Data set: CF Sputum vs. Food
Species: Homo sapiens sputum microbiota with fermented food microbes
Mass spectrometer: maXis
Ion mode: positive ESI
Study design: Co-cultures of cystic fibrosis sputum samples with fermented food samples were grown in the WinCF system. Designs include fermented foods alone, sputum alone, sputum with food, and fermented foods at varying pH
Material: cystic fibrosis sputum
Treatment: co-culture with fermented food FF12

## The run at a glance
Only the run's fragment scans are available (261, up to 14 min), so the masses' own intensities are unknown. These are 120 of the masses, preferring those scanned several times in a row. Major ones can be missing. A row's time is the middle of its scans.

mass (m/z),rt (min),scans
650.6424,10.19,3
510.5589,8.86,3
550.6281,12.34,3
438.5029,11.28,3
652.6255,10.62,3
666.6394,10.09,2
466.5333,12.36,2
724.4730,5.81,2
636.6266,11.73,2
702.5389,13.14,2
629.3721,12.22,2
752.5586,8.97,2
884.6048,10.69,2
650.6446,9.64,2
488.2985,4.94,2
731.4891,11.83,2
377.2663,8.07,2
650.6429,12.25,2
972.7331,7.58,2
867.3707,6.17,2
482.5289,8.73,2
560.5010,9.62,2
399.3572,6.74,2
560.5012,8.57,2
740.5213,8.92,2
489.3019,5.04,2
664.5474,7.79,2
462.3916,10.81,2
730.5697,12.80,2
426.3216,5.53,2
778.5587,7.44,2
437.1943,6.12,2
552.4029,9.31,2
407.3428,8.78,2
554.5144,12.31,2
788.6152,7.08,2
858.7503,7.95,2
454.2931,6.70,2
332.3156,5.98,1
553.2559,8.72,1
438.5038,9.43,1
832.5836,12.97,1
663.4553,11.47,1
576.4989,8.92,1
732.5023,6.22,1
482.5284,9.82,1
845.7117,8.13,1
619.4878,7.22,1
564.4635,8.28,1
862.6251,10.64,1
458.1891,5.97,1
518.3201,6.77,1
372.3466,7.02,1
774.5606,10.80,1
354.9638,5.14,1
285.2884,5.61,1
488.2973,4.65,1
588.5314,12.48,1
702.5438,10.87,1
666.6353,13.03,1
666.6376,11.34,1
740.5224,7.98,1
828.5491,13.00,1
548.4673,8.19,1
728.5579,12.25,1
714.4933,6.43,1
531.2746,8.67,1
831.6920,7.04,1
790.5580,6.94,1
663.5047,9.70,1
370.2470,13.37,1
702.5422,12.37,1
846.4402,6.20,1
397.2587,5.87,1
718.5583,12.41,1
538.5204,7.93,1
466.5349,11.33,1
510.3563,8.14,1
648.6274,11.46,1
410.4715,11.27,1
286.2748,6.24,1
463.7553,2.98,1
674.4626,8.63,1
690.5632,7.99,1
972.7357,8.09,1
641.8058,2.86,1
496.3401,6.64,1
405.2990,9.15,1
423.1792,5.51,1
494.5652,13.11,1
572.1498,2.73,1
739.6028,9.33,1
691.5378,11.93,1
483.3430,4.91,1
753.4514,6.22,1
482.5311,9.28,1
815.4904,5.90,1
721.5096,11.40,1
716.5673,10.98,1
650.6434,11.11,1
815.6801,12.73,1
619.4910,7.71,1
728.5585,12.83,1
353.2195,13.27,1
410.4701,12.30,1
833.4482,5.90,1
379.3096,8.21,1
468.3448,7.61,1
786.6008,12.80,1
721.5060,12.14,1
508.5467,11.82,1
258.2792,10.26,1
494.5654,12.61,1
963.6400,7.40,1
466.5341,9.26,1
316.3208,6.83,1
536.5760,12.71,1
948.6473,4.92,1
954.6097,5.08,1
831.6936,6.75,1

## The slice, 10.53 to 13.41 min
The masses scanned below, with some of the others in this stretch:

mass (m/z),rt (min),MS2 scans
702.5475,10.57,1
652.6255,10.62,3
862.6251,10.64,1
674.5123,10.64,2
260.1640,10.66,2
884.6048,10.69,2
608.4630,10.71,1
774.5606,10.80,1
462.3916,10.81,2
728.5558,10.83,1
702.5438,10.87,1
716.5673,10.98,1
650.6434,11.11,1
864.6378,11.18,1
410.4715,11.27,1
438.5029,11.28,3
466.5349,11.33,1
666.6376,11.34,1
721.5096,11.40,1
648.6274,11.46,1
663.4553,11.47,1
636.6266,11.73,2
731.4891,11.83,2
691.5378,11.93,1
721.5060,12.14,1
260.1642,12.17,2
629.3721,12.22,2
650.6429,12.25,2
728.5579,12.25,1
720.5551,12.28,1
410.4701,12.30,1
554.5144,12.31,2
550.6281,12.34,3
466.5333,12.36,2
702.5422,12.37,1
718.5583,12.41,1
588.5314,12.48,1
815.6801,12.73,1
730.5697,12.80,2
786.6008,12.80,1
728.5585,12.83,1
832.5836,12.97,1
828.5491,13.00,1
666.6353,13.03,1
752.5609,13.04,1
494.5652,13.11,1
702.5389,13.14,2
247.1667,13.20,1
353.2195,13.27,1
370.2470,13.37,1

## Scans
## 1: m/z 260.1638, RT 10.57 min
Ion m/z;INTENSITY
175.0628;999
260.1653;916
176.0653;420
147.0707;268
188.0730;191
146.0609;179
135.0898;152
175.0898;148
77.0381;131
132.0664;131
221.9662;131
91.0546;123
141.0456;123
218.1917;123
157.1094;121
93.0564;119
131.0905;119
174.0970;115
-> Tentatively 2-heptyl-3-hydroxy-4(1H)-Quinolone, CCCCCCCc1nc2ccccc2c(O)c1O or a related isomer (C16H21NO2, [M+H]+).

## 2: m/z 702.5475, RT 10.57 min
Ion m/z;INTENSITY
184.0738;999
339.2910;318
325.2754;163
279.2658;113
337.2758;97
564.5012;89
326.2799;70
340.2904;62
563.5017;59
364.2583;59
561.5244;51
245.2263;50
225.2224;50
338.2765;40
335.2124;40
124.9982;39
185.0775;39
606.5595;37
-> Ion formula probably C39H77NO7P+. This scan alone may not settle the call.
Fragment ions: 564.5012 C35H66NO4+; 563.5017 C36H67O4+; 561.5244 C37H69O3+; 339.2910 C21H39O3+; 337.2758 C21H37O3+; 325.2754 C20H37O3+; 245.2263 C18H29+; 225.2224 C15H29O+

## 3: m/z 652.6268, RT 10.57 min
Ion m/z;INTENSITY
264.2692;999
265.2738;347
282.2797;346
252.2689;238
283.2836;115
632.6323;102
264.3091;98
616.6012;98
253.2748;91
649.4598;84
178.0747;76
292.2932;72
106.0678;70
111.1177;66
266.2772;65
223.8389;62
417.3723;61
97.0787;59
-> Likely formula C41H81NO4 ([M+H]+, ion C41H82NO4+). This scan alone may not settle the call.
Fragment ions: 616.6012 C41H78NO2+; 282.2797 C18H36NO+; 264.2692 C18H34N+; 252.2689 C17H34N+; 111.1177 C8H15+

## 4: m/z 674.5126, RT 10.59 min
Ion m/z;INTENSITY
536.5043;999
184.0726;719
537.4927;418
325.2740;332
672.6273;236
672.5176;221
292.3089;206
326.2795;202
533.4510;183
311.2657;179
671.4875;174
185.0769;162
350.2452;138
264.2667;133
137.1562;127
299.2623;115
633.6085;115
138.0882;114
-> Ion formula probably C37H73NO7P+.

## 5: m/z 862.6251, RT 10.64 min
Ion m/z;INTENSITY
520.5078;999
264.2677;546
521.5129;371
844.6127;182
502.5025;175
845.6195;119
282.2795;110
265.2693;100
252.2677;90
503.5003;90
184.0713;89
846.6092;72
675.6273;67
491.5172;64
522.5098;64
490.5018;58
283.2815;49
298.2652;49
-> Tentatively the lipid Hex2Cer 34:1;O2 (C46H87NO13, [M+H]+).
Fragment ions: 845.6195 C46H87NO12+•; 844.6127 C46H86NO12+; 675.6273 C44H83O4+; 520.5078 C34H66NO2+; 491.5172 C34H67O+; 282.2795 C18H36NO+; 264.2677 C18H34N+; 252.2677 C17H34N+

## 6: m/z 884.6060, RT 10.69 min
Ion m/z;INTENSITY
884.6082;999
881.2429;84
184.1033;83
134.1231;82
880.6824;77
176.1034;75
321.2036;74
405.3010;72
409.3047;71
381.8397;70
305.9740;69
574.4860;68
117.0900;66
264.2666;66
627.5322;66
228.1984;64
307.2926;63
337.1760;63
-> Comes out with scan 5, and the two masses fit one molecule, C46H87NO13, as [M+H]+ there and [M+Na]+ here. The ion is then C46H87NNaO13+.

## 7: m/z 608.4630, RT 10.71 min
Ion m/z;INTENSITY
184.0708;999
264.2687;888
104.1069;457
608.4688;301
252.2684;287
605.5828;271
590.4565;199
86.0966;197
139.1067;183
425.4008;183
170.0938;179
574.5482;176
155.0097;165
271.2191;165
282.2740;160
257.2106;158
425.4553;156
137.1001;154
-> Ion formula probably C32H67NO7P+.

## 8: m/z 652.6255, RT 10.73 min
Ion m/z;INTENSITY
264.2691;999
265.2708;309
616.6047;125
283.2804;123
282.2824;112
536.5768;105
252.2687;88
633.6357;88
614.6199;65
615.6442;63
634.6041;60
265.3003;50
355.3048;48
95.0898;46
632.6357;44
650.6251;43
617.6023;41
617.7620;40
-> Likely formula C41H81NO4 ([M+H]+, ion C41H82NO4+).
Fragment ions: 616.6047 C41H78NO2+; 536.5768 C36H74NO+; 264.2691 C18H34N+; 252.2687 C17H34N+

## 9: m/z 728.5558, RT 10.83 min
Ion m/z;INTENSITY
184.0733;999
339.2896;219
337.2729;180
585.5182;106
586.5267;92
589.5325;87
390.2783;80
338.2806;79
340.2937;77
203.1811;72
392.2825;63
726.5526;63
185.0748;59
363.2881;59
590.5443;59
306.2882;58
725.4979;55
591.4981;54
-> Ion formula probably C41H79NO7P+. This scan alone may not settle the call.
Fragment ions: 589.5325 C35H74O4P+; 339.2896 C21H39O3+; 337.2729 C21H37O3+

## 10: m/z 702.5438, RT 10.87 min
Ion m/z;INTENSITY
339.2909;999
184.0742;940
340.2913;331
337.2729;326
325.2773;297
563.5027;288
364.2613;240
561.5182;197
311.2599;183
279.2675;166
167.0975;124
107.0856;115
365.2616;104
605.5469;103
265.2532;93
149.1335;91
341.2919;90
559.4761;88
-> Ion formula C39H77NO7P+; adduct and structure open.
Fragment ions: 563.5027 C36H67O4+; 364.2613 C18H39NO4P+; 339.2909 C21H39O3+; 337.2729 C21H37O3+; 325.2773 C23H35N+•; 311.2599 C19H35O3+; 279.2675 C19H35O+; 265.2532 C18H33O+; 149.1335 C11H17+; 107.0856 C8H11+

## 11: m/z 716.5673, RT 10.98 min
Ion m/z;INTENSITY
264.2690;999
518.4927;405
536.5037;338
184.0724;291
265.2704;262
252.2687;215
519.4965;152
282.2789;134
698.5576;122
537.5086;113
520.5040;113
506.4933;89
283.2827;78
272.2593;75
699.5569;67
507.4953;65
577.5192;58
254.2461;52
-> C40H77NO9, [M+H]+: HexCer 34:1;O3 or an isomer (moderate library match).
Fragment ions: 698.5576 C40H76NO8+; 536.5037 C34H66NO3+; 518.4927 C34H64NO2+; 506.4933 C33H64NO2+; 282.2789 C18H36NO+; 272.2593 C16H34NO2+; 264.2690 C18H34N+; 252.2687 C17H34N+

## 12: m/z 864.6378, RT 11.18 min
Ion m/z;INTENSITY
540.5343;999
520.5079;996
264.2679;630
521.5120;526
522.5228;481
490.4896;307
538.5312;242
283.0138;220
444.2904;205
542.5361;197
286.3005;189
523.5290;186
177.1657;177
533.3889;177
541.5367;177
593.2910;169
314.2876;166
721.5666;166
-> Ion formula probably C46H90NO13+.

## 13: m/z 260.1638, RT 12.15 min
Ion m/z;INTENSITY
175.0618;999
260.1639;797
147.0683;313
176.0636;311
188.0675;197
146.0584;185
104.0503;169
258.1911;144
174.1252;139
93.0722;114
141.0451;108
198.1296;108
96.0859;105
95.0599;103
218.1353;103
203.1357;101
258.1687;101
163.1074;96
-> Likely formula C16H21NO2 ([M+H]+, ion C16H22NO2+).

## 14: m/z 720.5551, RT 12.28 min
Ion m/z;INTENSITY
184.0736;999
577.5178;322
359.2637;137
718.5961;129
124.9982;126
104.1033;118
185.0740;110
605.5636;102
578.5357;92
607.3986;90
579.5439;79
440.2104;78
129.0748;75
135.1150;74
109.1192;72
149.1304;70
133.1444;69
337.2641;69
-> Ion formula C39H79NO8P+; adduct and structure open.
Fragment ions: 605.5636 C36H78O4P+; 577.5178 C37H69O4+

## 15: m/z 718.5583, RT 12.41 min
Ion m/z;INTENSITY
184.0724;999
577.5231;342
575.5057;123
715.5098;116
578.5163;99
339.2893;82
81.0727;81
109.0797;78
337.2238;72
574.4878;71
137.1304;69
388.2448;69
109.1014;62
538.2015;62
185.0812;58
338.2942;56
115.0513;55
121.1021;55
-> Fragments with one fitting formula: 121.1021 C9H13+, 109.1014 C8H13+. No formula scored well. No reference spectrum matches.

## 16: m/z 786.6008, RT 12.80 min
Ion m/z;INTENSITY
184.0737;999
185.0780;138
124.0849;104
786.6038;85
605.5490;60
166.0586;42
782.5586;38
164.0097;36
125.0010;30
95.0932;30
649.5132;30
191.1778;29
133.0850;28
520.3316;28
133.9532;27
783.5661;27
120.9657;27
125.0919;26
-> Ion formula C44H85NO8P+; adduct and structure open.
Fragment ions: 786.6038 C44H85NO8P+ (precursor); 605.5490 C39H73O4+

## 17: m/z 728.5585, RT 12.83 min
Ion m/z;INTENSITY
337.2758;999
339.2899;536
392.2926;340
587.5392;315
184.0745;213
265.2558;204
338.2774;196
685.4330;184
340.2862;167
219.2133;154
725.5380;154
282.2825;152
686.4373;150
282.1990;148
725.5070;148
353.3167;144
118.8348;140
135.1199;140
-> Ion formula C41H79NO7P+; adduct and structure open.
Fragment ions: 587.5392 C39H71O3+; 392.2926 C20H43NO4P+; 340.2862 C20H38NO3+; 339.2899 C21H39O3+; 337.2758 C21H37O3+

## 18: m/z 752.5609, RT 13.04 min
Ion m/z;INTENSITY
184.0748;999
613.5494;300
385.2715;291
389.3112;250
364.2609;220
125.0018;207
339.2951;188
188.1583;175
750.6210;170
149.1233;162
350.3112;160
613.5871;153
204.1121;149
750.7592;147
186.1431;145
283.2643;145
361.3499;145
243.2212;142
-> Ion formula probably C43H79NO7P+.

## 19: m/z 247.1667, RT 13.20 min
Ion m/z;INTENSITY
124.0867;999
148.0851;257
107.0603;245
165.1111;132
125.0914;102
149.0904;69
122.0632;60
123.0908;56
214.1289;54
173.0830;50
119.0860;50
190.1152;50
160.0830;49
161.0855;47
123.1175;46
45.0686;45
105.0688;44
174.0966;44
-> Ion formula C12H19N6+; adduct and structure open.
Fragment ions: 173.0830 C9H9N4+; 124.0867 C6H10N3+; 107.0603 C6H7N2+

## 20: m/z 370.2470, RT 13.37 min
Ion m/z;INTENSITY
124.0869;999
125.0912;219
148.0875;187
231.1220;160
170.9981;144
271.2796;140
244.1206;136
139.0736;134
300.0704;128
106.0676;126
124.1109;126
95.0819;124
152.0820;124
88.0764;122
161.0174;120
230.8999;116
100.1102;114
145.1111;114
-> Fragments with one fitting formula: 152.0820 C7H10N3O+, 124.0869 C6H10N3+, 88.0764 C4H10NO+. No formula scored well. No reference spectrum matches.

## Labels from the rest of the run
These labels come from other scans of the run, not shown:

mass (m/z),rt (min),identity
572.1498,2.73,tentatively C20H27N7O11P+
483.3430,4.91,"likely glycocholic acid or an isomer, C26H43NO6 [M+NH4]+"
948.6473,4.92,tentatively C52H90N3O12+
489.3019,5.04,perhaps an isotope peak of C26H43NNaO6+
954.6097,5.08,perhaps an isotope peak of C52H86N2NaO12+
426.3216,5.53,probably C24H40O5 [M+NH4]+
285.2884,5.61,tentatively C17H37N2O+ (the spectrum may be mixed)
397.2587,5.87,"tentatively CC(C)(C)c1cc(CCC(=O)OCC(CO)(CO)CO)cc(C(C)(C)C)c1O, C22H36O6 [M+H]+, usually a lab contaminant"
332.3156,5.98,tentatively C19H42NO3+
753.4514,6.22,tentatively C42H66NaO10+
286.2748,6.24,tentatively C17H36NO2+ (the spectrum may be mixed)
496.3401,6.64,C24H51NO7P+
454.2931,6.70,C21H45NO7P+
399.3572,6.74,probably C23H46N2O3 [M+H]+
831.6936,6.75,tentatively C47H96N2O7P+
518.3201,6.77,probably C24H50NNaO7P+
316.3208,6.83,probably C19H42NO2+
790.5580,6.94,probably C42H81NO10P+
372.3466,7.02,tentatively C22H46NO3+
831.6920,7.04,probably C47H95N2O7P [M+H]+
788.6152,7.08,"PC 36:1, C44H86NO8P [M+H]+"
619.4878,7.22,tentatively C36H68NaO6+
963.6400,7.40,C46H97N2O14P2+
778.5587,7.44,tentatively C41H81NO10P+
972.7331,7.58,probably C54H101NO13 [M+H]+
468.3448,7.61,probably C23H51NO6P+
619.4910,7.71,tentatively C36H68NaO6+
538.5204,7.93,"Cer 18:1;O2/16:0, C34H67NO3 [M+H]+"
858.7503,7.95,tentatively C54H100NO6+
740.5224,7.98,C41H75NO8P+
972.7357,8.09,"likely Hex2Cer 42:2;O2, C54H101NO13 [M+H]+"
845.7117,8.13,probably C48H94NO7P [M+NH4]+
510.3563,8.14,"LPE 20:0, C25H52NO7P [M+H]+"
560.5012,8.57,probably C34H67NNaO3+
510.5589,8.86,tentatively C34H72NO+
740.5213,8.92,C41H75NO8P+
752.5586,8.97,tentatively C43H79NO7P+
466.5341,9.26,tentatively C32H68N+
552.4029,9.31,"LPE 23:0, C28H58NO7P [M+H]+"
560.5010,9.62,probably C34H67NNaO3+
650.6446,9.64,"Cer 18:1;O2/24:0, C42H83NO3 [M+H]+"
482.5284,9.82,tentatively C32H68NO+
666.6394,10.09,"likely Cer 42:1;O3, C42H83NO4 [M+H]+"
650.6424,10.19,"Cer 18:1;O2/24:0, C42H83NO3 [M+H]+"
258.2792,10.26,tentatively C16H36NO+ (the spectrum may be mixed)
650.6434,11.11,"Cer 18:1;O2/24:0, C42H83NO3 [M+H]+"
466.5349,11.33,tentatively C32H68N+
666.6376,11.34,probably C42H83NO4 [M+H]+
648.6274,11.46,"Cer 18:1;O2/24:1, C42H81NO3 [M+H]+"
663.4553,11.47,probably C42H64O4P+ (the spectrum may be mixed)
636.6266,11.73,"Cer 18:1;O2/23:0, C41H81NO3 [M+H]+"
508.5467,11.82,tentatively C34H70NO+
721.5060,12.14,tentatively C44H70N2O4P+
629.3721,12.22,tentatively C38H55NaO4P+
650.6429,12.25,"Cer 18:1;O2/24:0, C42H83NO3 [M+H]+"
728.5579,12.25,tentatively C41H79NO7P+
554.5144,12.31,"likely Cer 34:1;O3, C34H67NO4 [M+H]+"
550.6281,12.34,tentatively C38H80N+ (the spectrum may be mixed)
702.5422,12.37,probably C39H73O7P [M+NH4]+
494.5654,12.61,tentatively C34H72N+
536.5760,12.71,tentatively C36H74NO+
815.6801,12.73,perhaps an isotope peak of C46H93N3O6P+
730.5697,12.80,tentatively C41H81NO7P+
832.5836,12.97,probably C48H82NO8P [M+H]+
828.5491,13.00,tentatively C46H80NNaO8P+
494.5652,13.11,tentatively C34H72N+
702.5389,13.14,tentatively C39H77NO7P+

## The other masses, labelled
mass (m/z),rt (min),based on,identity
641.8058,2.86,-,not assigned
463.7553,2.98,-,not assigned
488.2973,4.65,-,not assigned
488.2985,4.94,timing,probably [M+Na]+ of the molecule that gives 483.3430 (likely glycocholic acid or an isomer)
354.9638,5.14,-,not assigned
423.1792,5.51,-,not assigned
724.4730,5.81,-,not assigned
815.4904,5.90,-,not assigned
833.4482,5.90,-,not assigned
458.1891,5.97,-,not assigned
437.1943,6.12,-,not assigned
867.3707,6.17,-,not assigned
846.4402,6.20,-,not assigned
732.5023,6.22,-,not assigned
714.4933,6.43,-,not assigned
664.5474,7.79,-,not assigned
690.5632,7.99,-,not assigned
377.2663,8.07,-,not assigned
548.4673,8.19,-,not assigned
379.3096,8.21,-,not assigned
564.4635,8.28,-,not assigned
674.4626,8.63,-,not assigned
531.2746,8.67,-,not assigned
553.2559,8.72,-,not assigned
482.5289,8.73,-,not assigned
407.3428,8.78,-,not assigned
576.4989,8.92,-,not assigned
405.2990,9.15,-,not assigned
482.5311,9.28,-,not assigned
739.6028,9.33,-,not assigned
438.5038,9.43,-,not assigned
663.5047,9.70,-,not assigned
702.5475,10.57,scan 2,tentatively C39H77NO7P+
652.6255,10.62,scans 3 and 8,probably C41H81NO4 [M+H]+
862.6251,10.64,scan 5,"tentatively Hex2Cer 34:1;O2, C46H87NO13 [M+H]+"
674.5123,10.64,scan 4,tentatively C37H73NO7P+
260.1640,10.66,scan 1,"tentatively 2-heptyl-3-hydroxy-4(1H)-Quinolone or an isomer, C16H21NO2 [M+H]+"
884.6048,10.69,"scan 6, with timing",probably [M+Na]+ of the molecule that gives 862.6251 (tentatively Hex2Cer 34:1;O2)
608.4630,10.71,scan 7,tentatively C32H67NO7P+
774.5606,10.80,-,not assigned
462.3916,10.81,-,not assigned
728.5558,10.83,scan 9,tentatively C41H79NO7P+
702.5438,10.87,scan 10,C39H77NO7P+
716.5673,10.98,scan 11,"tentatively HexCer 34:1;O3 or an isomer, C40H77NO9 [M+H]+"
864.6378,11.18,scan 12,tentatively C46H90NO13+
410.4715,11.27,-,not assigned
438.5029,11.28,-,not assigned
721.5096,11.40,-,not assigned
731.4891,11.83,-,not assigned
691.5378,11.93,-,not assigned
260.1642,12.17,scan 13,probably C16H21NO2 [M+H]+
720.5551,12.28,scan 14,C39H79NO8P+
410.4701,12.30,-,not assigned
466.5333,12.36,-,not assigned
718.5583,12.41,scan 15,not assigned
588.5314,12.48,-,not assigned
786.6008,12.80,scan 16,C44H85NO8P+
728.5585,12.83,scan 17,C41H79NO7P+
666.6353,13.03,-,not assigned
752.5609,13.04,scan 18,tentatively C43H79NO7P+
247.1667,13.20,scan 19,C12H19N6+
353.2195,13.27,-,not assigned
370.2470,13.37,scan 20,not assigned

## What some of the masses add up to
- At 4.91 min, 2 masses probably come from one molecule, likely glycocholic acid or an isomer (C26H43NO6): 483.3430 [M+NH4]+ and 488.2985 [M+Na]+.
- At 10.64 min, 2 masses probably come from one molecule, tentatively Hex2Cer 34:1;O2 (C46H87NO13): 862.6251 [M+H]+ and 884.6048 [M+Na]+.